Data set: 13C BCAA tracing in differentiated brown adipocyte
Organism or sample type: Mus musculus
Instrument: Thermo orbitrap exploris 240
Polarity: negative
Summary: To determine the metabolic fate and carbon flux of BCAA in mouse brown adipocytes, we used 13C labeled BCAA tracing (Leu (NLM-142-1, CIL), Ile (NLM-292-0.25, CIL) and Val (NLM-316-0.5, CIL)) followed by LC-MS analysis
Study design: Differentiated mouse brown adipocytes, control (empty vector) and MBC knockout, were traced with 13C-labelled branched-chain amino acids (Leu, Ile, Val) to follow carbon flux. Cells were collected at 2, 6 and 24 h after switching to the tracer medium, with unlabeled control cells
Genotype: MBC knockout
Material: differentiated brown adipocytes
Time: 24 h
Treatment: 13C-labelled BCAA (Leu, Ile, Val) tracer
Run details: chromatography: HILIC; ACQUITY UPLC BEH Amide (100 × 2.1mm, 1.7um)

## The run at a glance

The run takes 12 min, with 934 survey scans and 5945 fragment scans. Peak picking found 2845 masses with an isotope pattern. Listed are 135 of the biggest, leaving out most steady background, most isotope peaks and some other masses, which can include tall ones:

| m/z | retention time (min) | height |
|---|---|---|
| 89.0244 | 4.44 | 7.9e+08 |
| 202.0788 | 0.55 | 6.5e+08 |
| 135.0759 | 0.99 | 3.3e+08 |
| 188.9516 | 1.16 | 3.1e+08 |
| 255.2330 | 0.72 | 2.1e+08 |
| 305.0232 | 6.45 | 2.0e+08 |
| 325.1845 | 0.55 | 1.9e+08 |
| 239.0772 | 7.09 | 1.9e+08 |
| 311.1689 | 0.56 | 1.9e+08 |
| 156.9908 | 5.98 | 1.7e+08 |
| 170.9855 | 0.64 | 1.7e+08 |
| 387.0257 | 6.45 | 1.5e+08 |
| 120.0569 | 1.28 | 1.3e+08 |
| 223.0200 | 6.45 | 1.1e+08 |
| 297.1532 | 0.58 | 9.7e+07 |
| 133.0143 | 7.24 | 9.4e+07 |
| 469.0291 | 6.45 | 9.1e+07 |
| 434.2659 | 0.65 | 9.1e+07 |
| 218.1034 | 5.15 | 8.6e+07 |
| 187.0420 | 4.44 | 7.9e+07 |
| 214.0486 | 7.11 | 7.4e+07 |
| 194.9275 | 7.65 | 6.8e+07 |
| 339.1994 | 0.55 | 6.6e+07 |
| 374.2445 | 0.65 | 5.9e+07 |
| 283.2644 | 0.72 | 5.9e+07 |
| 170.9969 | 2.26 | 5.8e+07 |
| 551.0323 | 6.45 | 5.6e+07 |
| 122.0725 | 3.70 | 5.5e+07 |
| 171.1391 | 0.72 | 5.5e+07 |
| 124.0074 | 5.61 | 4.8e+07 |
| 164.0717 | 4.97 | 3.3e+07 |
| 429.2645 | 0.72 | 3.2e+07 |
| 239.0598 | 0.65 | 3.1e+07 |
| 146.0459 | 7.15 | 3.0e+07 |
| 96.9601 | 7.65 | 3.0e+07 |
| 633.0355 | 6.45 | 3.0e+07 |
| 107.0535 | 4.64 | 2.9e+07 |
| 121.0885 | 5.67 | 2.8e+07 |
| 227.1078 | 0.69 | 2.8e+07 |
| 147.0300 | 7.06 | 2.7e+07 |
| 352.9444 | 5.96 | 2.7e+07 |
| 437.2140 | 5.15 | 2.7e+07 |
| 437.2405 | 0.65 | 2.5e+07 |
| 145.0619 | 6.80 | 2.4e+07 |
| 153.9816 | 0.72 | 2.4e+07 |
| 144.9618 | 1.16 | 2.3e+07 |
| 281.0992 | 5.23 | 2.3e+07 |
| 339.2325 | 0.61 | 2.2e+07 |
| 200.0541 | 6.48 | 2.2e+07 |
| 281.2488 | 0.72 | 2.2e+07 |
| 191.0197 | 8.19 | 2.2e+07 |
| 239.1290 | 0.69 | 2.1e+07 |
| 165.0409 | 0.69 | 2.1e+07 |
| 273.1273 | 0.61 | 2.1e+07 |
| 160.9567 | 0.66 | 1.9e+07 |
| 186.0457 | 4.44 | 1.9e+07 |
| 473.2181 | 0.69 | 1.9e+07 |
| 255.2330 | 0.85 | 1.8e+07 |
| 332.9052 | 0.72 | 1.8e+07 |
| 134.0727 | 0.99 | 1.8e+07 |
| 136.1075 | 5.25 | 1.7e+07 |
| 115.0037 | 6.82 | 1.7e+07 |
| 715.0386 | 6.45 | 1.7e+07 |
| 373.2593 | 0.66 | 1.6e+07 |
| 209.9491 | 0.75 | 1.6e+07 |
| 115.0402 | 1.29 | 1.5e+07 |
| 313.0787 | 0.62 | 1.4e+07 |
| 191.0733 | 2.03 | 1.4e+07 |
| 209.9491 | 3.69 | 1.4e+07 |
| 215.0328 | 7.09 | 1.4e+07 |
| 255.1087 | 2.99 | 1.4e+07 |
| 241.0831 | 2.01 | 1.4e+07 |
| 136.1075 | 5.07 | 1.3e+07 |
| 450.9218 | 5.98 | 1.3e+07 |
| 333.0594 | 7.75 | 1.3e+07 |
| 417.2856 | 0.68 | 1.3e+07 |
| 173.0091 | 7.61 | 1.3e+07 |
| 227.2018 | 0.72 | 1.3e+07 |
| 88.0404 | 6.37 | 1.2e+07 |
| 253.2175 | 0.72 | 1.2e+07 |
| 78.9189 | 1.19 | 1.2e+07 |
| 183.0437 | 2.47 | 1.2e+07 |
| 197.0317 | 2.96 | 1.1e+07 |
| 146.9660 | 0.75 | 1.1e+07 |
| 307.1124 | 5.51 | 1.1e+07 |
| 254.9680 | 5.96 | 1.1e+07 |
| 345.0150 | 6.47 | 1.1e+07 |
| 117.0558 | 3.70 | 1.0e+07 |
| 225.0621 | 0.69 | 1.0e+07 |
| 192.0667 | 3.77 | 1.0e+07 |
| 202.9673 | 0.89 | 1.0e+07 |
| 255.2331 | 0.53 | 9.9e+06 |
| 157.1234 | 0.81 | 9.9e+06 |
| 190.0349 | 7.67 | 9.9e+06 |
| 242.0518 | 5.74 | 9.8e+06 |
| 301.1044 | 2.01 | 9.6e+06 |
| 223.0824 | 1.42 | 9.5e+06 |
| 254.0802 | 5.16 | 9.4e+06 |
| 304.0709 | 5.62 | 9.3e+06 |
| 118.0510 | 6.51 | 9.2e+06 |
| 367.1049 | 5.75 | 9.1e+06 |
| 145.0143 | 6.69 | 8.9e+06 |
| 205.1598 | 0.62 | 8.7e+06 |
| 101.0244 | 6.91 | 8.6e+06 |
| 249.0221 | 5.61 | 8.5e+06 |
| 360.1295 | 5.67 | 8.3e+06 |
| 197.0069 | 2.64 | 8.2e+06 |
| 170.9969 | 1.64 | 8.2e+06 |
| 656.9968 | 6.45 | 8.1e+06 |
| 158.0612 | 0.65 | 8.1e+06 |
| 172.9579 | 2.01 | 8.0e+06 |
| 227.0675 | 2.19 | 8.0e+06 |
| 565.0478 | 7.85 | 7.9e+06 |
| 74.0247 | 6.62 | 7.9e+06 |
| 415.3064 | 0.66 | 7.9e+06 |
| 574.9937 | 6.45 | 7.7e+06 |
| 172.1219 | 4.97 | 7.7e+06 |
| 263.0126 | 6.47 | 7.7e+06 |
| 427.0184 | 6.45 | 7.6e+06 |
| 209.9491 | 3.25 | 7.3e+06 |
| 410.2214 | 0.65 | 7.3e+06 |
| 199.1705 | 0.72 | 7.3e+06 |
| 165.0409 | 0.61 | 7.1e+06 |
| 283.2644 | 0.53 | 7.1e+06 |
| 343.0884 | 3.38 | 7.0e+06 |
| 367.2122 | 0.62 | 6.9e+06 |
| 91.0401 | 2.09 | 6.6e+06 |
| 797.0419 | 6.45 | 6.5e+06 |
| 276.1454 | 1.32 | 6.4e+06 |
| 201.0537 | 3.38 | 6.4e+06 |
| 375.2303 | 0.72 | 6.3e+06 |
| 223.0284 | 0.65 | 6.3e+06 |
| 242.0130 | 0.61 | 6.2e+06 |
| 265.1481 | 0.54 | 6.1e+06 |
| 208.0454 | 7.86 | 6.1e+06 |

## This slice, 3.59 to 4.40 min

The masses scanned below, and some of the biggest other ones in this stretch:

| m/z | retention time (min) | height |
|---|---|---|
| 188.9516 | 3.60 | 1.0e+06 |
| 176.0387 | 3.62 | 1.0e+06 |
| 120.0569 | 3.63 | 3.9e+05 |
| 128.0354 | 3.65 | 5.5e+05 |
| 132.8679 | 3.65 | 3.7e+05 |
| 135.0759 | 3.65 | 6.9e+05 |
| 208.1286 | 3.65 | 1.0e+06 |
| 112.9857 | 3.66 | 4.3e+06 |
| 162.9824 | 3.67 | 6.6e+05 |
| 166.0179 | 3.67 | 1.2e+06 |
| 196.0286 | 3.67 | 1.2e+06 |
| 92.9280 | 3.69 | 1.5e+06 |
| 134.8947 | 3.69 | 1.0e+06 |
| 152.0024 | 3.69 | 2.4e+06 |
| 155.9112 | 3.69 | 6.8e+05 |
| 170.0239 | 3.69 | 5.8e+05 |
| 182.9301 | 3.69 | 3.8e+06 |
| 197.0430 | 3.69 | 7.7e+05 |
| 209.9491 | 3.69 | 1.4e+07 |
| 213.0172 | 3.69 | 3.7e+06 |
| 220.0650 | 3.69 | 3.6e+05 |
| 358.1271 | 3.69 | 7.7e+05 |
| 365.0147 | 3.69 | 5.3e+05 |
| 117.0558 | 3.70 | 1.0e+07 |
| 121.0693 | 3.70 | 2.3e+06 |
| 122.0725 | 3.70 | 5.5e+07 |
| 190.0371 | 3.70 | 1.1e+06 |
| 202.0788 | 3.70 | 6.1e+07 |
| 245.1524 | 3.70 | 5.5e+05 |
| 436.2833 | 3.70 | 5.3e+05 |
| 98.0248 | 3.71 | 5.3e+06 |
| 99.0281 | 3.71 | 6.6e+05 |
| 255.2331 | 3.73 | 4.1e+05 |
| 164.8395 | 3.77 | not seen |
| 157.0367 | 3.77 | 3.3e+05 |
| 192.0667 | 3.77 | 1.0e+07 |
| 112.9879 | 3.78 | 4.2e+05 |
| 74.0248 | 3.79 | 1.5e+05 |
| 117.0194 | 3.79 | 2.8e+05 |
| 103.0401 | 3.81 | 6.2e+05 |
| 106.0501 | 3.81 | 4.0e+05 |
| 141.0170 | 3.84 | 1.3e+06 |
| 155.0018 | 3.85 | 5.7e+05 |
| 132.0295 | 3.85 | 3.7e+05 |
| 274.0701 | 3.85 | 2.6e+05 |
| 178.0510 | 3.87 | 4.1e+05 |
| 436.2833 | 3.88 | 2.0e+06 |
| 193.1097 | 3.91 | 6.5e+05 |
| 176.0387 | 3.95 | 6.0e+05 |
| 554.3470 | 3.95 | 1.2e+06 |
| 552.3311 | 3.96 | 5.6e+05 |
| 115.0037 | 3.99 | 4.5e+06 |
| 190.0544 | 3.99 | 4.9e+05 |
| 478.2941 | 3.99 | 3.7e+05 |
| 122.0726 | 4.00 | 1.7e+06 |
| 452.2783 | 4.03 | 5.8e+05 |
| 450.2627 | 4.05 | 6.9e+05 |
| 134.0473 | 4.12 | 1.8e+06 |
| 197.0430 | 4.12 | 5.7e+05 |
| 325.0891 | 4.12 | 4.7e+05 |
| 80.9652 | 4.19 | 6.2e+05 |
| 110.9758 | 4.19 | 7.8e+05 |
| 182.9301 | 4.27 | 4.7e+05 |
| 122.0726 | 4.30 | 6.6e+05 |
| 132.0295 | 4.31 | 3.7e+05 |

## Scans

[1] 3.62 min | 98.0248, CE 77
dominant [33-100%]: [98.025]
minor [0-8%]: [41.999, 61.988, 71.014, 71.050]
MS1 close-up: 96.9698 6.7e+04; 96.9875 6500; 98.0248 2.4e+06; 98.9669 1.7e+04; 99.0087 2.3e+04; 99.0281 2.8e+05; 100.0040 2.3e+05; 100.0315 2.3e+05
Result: Composition C4H4NO2-; not identified further.

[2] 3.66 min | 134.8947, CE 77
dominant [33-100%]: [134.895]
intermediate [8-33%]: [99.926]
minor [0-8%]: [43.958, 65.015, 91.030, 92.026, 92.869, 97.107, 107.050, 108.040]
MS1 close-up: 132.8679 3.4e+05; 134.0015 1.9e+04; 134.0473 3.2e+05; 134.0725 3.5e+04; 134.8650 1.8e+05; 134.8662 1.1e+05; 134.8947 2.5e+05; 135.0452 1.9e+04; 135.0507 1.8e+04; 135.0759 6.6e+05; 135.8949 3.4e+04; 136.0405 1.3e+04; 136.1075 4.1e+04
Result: Unknown. The spectrum may be mixed.

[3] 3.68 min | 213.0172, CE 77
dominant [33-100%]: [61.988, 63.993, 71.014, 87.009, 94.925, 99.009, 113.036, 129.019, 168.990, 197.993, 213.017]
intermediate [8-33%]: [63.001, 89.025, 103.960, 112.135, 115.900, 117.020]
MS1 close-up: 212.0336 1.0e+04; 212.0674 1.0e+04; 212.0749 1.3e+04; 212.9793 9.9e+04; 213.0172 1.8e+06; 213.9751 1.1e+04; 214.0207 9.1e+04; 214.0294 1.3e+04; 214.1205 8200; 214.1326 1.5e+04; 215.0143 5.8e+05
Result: Composition C6H10ClO6-; not identified further. This scan alone may not settle the call.

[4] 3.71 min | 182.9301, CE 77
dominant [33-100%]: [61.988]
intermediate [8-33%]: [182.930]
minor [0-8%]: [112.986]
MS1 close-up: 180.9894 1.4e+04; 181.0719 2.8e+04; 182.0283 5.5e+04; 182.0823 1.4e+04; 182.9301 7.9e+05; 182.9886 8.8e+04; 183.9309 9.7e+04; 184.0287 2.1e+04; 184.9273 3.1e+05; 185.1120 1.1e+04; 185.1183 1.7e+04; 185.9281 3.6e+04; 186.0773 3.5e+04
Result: Reads as inorganic or metal-containing ion.

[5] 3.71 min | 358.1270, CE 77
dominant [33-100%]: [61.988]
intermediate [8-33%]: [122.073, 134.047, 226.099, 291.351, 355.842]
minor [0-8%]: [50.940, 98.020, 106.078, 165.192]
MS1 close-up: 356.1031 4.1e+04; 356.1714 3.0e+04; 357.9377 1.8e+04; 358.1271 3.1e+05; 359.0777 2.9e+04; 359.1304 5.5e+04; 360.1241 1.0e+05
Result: Candidate ion formulas, none certain: C15H16N7O4-, score 0.54. If C15H16N7O4-: peaks explained: 226.099 C13H12N3O-, 134.047 C5H4N5-, 122.073 C6H8N3-.

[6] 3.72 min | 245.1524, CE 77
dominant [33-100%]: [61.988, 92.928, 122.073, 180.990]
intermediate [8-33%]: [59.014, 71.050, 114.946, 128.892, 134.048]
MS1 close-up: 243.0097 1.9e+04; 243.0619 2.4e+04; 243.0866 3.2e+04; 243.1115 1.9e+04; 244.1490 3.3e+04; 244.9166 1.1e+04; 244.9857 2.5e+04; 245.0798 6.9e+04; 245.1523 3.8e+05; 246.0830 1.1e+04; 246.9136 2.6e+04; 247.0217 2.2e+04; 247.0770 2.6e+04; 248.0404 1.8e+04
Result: By mass alone: 134.048 C5H4N5-, 122.073 C6H8N3-, 71.050 C4H7O-, 59.014 C2H3O2-. Commonly read as 134.048 (deprotonated adenine), though other structures fit.

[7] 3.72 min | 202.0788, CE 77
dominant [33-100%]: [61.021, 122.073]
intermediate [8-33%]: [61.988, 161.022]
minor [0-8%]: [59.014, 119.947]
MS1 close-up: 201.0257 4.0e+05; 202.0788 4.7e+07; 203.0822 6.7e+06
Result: By mass alone: 122.073 C6H8N3-.

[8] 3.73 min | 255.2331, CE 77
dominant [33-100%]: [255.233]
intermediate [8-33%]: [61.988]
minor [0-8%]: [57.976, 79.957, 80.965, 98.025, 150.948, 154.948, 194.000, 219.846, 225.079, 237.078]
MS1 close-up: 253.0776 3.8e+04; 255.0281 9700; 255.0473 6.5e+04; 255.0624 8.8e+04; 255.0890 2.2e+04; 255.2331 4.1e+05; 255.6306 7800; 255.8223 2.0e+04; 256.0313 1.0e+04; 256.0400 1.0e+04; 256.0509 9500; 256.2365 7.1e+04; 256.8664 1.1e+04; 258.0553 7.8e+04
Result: Best ion formula, uncertain: C16H31O2-.

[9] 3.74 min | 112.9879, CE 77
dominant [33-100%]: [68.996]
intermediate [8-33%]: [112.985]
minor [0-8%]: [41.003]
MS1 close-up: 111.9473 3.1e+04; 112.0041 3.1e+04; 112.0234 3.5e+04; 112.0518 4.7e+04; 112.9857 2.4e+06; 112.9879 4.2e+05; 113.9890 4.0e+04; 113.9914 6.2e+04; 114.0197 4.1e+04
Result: Ion C4HO4-, likely [M-H]- of C4H2O4; structure open.

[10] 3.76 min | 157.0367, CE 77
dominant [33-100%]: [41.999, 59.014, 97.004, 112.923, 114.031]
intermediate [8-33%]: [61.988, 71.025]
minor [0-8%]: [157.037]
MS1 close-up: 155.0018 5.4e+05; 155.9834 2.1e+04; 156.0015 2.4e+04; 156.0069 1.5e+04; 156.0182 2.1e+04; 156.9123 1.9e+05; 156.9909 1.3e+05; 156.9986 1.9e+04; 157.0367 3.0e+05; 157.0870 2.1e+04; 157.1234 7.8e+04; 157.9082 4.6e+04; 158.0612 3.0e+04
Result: Likely Allantoin, NC(=O)NC1N=C(O)N=C1O (C4H6N4O3, [M-H]-). Class: Azoles. The spectrum may be mixed.
Assigned peaks: m/z 41.999 CNO- cyanate; m/z 59.014 C2H3O2- (C2H2N4O lost); m/z 71.025 C2H3N2O- (C2H2N2O2 lost); m/z 97.004 C3HN2O2- (CH4N2O lost); m/z 114.031 C3H4N3O2- (HNCO lost); m/z 157.037 C4H5N4O3- (precursor)
Chance of each structure for C4H6N4O3 [M-H]-: Allantoin, NC(=O)NC1N=C(O)N=C1O 0.71; (5-hydroxy-2-oxo-1H-imidazol-3-yl)urea, NC(=O)Nn1cc(O)[nH]c1=O 0.08; (4-hydroxy-2-oxo-1H-imidazol-3-yl)urea, NC(=O)Nn1c(O)c[nH]c1=O 0.04; 6-amino-5-hydroxyimino-1,3-diazinane-2,4-dione, NC1NC(=O)NC(=O)C1=NO 0.03; not listed 0.14

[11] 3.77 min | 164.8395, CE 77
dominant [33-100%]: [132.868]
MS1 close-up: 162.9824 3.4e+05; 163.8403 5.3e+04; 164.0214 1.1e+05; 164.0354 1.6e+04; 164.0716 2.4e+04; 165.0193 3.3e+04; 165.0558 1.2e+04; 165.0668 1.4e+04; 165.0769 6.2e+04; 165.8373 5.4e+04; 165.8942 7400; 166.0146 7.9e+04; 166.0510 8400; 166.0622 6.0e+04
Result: Reads as inorganic or metal-containing ion.

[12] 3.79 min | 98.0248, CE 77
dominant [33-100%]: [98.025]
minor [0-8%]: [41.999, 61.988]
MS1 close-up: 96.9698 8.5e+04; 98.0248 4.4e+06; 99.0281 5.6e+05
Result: Best ion formula, uncertain: C4H4NO2-.

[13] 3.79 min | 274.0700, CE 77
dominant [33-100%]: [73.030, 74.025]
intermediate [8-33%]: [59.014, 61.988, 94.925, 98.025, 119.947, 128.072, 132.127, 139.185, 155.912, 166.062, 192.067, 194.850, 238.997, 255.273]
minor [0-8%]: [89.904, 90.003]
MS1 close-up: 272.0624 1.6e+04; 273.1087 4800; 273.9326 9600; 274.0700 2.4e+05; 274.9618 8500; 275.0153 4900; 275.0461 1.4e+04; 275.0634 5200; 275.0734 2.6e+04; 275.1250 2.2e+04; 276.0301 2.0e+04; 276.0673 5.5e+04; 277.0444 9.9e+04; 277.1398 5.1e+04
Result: By mass alone: 128.072 C6H10NO2-, 98.025 C4H4NO2-, 74.025 C2H4NO2-, 73.030 C3H5O2-, 59.014 C2H3O2-. Commonly read as 74.025 (glycinate), though other structures fit. Candidate ion formulas, none certain: C7H17NO8P-, score 0.42; C12H11F3NO3-, score 0.21.

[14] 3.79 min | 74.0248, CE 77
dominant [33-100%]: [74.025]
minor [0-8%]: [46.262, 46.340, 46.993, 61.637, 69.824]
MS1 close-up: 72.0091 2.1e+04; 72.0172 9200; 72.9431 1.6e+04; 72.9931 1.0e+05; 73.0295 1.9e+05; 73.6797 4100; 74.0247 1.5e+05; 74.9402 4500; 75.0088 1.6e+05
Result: Composition C2H4NO2-; not identified further. This scan alone may not settle the call.

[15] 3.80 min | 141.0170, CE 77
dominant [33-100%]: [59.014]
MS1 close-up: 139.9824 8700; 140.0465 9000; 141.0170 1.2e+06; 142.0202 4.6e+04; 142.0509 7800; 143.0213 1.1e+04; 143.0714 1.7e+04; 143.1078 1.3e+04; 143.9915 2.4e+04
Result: Composition C4H6NaO4-; not identified further. This ion alone may not settle the call.
Assigned peaks: m/z 59.014 C2H3O2- (C2H3NaO2 lost)

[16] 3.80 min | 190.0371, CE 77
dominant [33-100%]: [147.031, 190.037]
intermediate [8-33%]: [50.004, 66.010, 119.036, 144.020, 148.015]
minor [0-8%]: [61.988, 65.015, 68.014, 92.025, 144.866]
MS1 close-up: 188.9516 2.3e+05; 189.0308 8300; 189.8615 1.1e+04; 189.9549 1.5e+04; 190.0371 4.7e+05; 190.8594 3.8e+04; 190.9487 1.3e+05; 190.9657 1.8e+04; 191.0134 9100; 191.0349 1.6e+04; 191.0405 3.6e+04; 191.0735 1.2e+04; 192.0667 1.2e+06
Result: Ion C7H4N5O2-, likely [M-H]- of C7H5N5O2; structure open. Class: Pteridines and derivatives.
Assigned peaks: m/z 50.004 C3N- (C4H4N4O2 lost); m/z 65.015 C3HN2- (C4H3N3O2 lost); m/z 68.014 C3H2NO- (C4H2N4O lost); m/z 92.025 C4H2N3- (C3H2N2O2 lost); m/z 119.036 C5H3N4- (C2HNO2 lost); m/z 190.037 C7H4N5O2- (precursor)
Chance of each structure for C7H5N5O2 [M-H]-: 2-amino-4-oxo-1H-pteridine-6-carbaldehyde, Nc1nc(=O)c2nc(C=O)cnc2[nH]1 0.35; 7-amino-8H-pyrazino[2,3-e][1,3]diazepine-5,9-dione, Nc1nc(=O)c2nccnc2c(=O)[nH]1 0.09; ADG, NC(=O)C1=C2C(=O)N=C(N)N=C2N=C1 0.04; 2-amino-7-methylpteridine-4,6-dione, CC1=NC2=NC(N)=NC(=O)C2=NC1=O 0.04; not listed 0.48

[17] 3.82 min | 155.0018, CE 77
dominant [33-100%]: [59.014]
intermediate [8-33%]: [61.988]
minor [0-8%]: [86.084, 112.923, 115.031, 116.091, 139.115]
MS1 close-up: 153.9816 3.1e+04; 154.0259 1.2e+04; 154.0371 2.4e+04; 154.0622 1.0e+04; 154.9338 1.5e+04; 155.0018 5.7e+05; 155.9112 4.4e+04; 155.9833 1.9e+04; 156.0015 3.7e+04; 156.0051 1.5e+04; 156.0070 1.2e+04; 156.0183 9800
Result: Best ion formula, uncertain: C3H7O5S-. This scan alone may not settle the call.
Assigned peaks: m/z 59.014 C2H3O2- (CH4O3S lost)

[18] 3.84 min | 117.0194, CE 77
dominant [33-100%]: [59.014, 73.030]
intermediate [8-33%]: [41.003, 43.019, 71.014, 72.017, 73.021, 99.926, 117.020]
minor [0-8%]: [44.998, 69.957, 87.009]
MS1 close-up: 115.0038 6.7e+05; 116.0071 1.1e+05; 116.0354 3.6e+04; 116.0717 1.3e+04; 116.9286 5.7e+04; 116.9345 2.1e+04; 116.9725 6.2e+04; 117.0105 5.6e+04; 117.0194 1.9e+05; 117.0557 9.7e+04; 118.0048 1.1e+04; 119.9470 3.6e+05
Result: Composition C4H5O4-; not identified further.
Assigned peaks: m/z 41.003 C2HO- (C2H4O3 lost); m/z 43.019 C2H3O- (C2H2O3 lost); m/z 44.998 CHO2- (C3H4O2 lost); m/z 59.014 C2H3O2- (C2H2O2 lost); m/z 71.014 C3H3O2- (CH2O2 lost); m/z 73.030 C3H5O2- (CO2 lost); m/z 87.009 C3H3O3- (CH2O lost); m/z 117.020 C4H5O4- (precursor)

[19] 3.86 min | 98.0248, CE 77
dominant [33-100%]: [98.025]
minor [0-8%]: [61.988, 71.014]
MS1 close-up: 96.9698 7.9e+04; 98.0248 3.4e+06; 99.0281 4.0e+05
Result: Composition C4H4NO2-; not identified further.

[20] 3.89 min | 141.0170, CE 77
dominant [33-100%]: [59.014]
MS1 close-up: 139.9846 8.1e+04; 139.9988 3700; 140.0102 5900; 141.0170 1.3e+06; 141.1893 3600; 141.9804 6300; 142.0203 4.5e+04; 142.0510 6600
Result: Composition C4H6NaO4-; not identified further. This ion alone may not settle the call.
Assigned peaks: m/z 59.014 C2H3O2- (C2H3NaO2 lost)

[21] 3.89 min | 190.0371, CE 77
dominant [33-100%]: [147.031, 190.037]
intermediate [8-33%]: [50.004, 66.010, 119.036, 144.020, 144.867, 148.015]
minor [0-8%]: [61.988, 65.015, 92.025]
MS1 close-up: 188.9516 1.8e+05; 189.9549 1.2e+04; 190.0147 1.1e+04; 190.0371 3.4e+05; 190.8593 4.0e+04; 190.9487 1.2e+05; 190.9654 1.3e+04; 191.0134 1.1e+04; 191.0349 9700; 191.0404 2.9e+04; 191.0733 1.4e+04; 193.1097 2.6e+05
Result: Ion C7H4N5O2-, likely [M-H]- of C7H5N5O2; structure open.
Assigned peaks: m/z 50.004 C3N- (C4H4N4O2 lost); m/z 65.015 C3HN2- (C4H3N3O2 lost); m/z 92.025 C4H2N3- (C3H2N2O2 lost); m/z 119.036 C5H3N4- (C2HNO2 lost); m/z 190.037 C7H4N5O2- (precursor)
Chance of each structure for C7H5N5O2 [M-H]-: 2-amino-4-oxo-1H-pteridine-6-carbaldehyde, Nc1nc(=O)c2nc(C=O)cnc2[nH]1 0.35; 7-amino-8H-pyrazino[2,3-e][1,3]diazepine-5,9-dione, Nc1nc(=O)c2nccnc2c(=O)[nH]1 0.09; ADG, NC(=O)C1=C2C(=O)N=C(N)N=C2N=C1 0.04; 2-amino-7-methylpteridine-4,6-dione, CC1=NC2=NC(N)=NC(=O)C2=NC1=O 0.04; not listed 0.48

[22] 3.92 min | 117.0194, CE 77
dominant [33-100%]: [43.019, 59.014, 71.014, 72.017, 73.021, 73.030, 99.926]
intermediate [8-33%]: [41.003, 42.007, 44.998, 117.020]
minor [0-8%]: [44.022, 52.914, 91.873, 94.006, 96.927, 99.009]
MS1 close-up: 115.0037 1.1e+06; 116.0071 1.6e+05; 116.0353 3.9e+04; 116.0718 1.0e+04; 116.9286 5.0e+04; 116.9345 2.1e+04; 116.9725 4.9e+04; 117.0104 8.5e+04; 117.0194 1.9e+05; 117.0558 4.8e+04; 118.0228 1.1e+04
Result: Composition C4H5O4-; not identified further.
Assigned peaks: m/z 41.003 C2HO- (C2H4O3 lost); m/z 43.019 C2H3O- (C2H2O3 lost); m/z 44.998 CHO2- (C3H4O2 lost); m/z 59.014 C2H3O2- (C2H2O2 lost); m/z 71.014 C3H3O2- (CH2O2 lost); m/z 73.030 C3H5O2- (CO2 lost); m/z 99.009 C4H3O3- (H2O lost); m/z 117.020 C4H5O4- (precursor)

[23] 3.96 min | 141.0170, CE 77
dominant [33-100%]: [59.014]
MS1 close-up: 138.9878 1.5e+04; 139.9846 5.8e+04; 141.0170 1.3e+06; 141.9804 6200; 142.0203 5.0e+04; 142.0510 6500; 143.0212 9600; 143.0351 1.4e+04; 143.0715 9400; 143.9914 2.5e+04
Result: Composition C4H6NaO4-; not identified further. This ion alone may not settle the call.
Assigned peaks: m/z 59.014 C2H3O2- (C2H3NaO2 lost)

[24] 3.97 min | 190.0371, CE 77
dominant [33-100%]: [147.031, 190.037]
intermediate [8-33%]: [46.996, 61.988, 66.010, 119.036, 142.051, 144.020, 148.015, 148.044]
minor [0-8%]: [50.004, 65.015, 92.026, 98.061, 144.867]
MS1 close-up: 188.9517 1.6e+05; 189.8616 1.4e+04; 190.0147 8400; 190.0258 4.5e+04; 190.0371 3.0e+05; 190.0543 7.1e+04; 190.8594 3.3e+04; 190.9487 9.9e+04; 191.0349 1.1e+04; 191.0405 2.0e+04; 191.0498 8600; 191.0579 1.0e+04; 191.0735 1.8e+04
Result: Composition C7H4N5O2-; not identified further. Class: Pteridines and derivatives.
Assigned peaks: m/z 50.004 C3N- (C4H4N4O2 lost); m/z 65.015 C3HN2- (C4H3N3O2 lost); m/z 92.026 C4H2N3- (C3H2N2O2 lost); m/z 119.036 C5H3N4- (C2HNO2 lost); m/z 190.037 C7H4N5O2- (precursor)

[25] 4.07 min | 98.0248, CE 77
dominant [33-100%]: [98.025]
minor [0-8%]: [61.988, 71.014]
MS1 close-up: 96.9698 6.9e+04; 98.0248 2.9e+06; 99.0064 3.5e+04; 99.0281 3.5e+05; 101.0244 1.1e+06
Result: Composition C4H4NO2-; not identified further.

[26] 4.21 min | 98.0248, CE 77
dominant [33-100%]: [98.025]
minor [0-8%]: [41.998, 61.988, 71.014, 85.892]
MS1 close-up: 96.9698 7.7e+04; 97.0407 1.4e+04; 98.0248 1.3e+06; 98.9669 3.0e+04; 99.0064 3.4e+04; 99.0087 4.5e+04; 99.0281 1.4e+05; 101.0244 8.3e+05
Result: Best ion formula, uncertain: C4H4NO2-.

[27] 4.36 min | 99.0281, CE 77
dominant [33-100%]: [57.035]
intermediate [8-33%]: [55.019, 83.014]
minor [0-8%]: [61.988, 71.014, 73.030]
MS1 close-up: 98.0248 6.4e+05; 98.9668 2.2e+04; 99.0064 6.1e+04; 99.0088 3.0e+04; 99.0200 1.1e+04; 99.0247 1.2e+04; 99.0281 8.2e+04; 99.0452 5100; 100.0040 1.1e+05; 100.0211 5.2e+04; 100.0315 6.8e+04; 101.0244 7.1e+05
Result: Best ion formula, uncertain: C4H4NO2-. What was isolated is the M+1 isotope of that ion. The spectrum may be mixed.

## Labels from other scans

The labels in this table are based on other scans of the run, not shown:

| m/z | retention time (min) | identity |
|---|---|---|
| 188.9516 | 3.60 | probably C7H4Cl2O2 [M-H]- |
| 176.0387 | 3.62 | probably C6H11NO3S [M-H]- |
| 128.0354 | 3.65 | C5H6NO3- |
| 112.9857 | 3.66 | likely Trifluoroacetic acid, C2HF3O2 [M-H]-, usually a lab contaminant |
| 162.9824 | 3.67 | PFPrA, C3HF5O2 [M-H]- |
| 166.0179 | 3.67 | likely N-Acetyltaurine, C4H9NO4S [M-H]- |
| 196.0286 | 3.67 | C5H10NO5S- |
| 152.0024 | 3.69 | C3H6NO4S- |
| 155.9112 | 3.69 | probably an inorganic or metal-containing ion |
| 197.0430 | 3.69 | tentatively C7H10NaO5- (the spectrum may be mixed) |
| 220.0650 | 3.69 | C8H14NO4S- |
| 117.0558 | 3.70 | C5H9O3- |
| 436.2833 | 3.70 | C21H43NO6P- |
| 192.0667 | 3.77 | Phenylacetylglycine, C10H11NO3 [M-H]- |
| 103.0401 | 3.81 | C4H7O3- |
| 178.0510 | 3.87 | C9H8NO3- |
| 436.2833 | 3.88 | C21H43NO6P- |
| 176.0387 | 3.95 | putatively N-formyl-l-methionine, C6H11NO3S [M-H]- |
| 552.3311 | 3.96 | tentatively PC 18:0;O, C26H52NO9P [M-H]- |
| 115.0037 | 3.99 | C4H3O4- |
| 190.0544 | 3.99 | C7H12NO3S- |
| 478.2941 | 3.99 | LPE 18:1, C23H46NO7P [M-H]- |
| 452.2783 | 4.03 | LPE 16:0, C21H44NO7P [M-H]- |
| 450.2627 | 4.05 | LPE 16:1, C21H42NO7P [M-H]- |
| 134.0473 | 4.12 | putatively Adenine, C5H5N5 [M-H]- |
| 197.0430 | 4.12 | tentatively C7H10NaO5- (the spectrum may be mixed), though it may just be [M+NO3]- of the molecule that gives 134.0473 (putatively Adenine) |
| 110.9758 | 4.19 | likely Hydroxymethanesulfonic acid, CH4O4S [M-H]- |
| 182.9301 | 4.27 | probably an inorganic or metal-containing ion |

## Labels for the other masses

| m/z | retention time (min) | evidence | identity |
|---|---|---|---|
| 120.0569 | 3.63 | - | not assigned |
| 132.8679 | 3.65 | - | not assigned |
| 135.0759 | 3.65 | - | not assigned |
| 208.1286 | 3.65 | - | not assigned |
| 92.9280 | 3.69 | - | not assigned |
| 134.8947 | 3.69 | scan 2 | not assigned |
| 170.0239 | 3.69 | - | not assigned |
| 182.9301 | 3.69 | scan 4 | probably an inorganic or metal-containing ion |
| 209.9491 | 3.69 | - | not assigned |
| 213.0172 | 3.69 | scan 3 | probably C6H10ClO6- |
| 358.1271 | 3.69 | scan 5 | not assigned |
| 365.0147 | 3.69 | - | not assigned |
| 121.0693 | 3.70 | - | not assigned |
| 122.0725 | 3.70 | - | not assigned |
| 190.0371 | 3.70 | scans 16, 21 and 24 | probably C7H5N5O2 [M-H]- |
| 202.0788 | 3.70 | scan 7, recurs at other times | not assigned (perhaps background, or a peak's tail) |
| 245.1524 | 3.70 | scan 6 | not assigned |
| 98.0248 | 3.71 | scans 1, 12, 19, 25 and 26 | probably C4H4NO2- |
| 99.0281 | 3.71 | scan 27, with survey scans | probably an isotope peak of 98.0248 |
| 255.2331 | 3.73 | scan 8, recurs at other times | tentatively C16H31O2- (perhaps background, or a peak's tail) |
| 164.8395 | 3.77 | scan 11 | probably an inorganic or metal-containing ion (not in the survey scan, so doubtful) |
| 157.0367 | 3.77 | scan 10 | likely Allantoin, C4H6N4O3 [M-H]- (the spectrum may be mixed) |
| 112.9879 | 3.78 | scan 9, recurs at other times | probably C4H2O4 [M-H]- (perhaps background, or a peak's tail) |
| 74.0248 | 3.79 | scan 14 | probably C2H4NO2- |
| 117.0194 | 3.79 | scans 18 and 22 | C4H5O4- |
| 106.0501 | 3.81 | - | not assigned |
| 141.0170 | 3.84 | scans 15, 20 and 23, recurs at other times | probably C4H6NaO4- (perhaps background, or a peak's tail) |
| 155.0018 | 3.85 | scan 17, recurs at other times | tentatively C3H7O5S- (perhaps background, or a peak's tail) |
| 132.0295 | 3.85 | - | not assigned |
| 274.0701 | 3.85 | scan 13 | not assigned |
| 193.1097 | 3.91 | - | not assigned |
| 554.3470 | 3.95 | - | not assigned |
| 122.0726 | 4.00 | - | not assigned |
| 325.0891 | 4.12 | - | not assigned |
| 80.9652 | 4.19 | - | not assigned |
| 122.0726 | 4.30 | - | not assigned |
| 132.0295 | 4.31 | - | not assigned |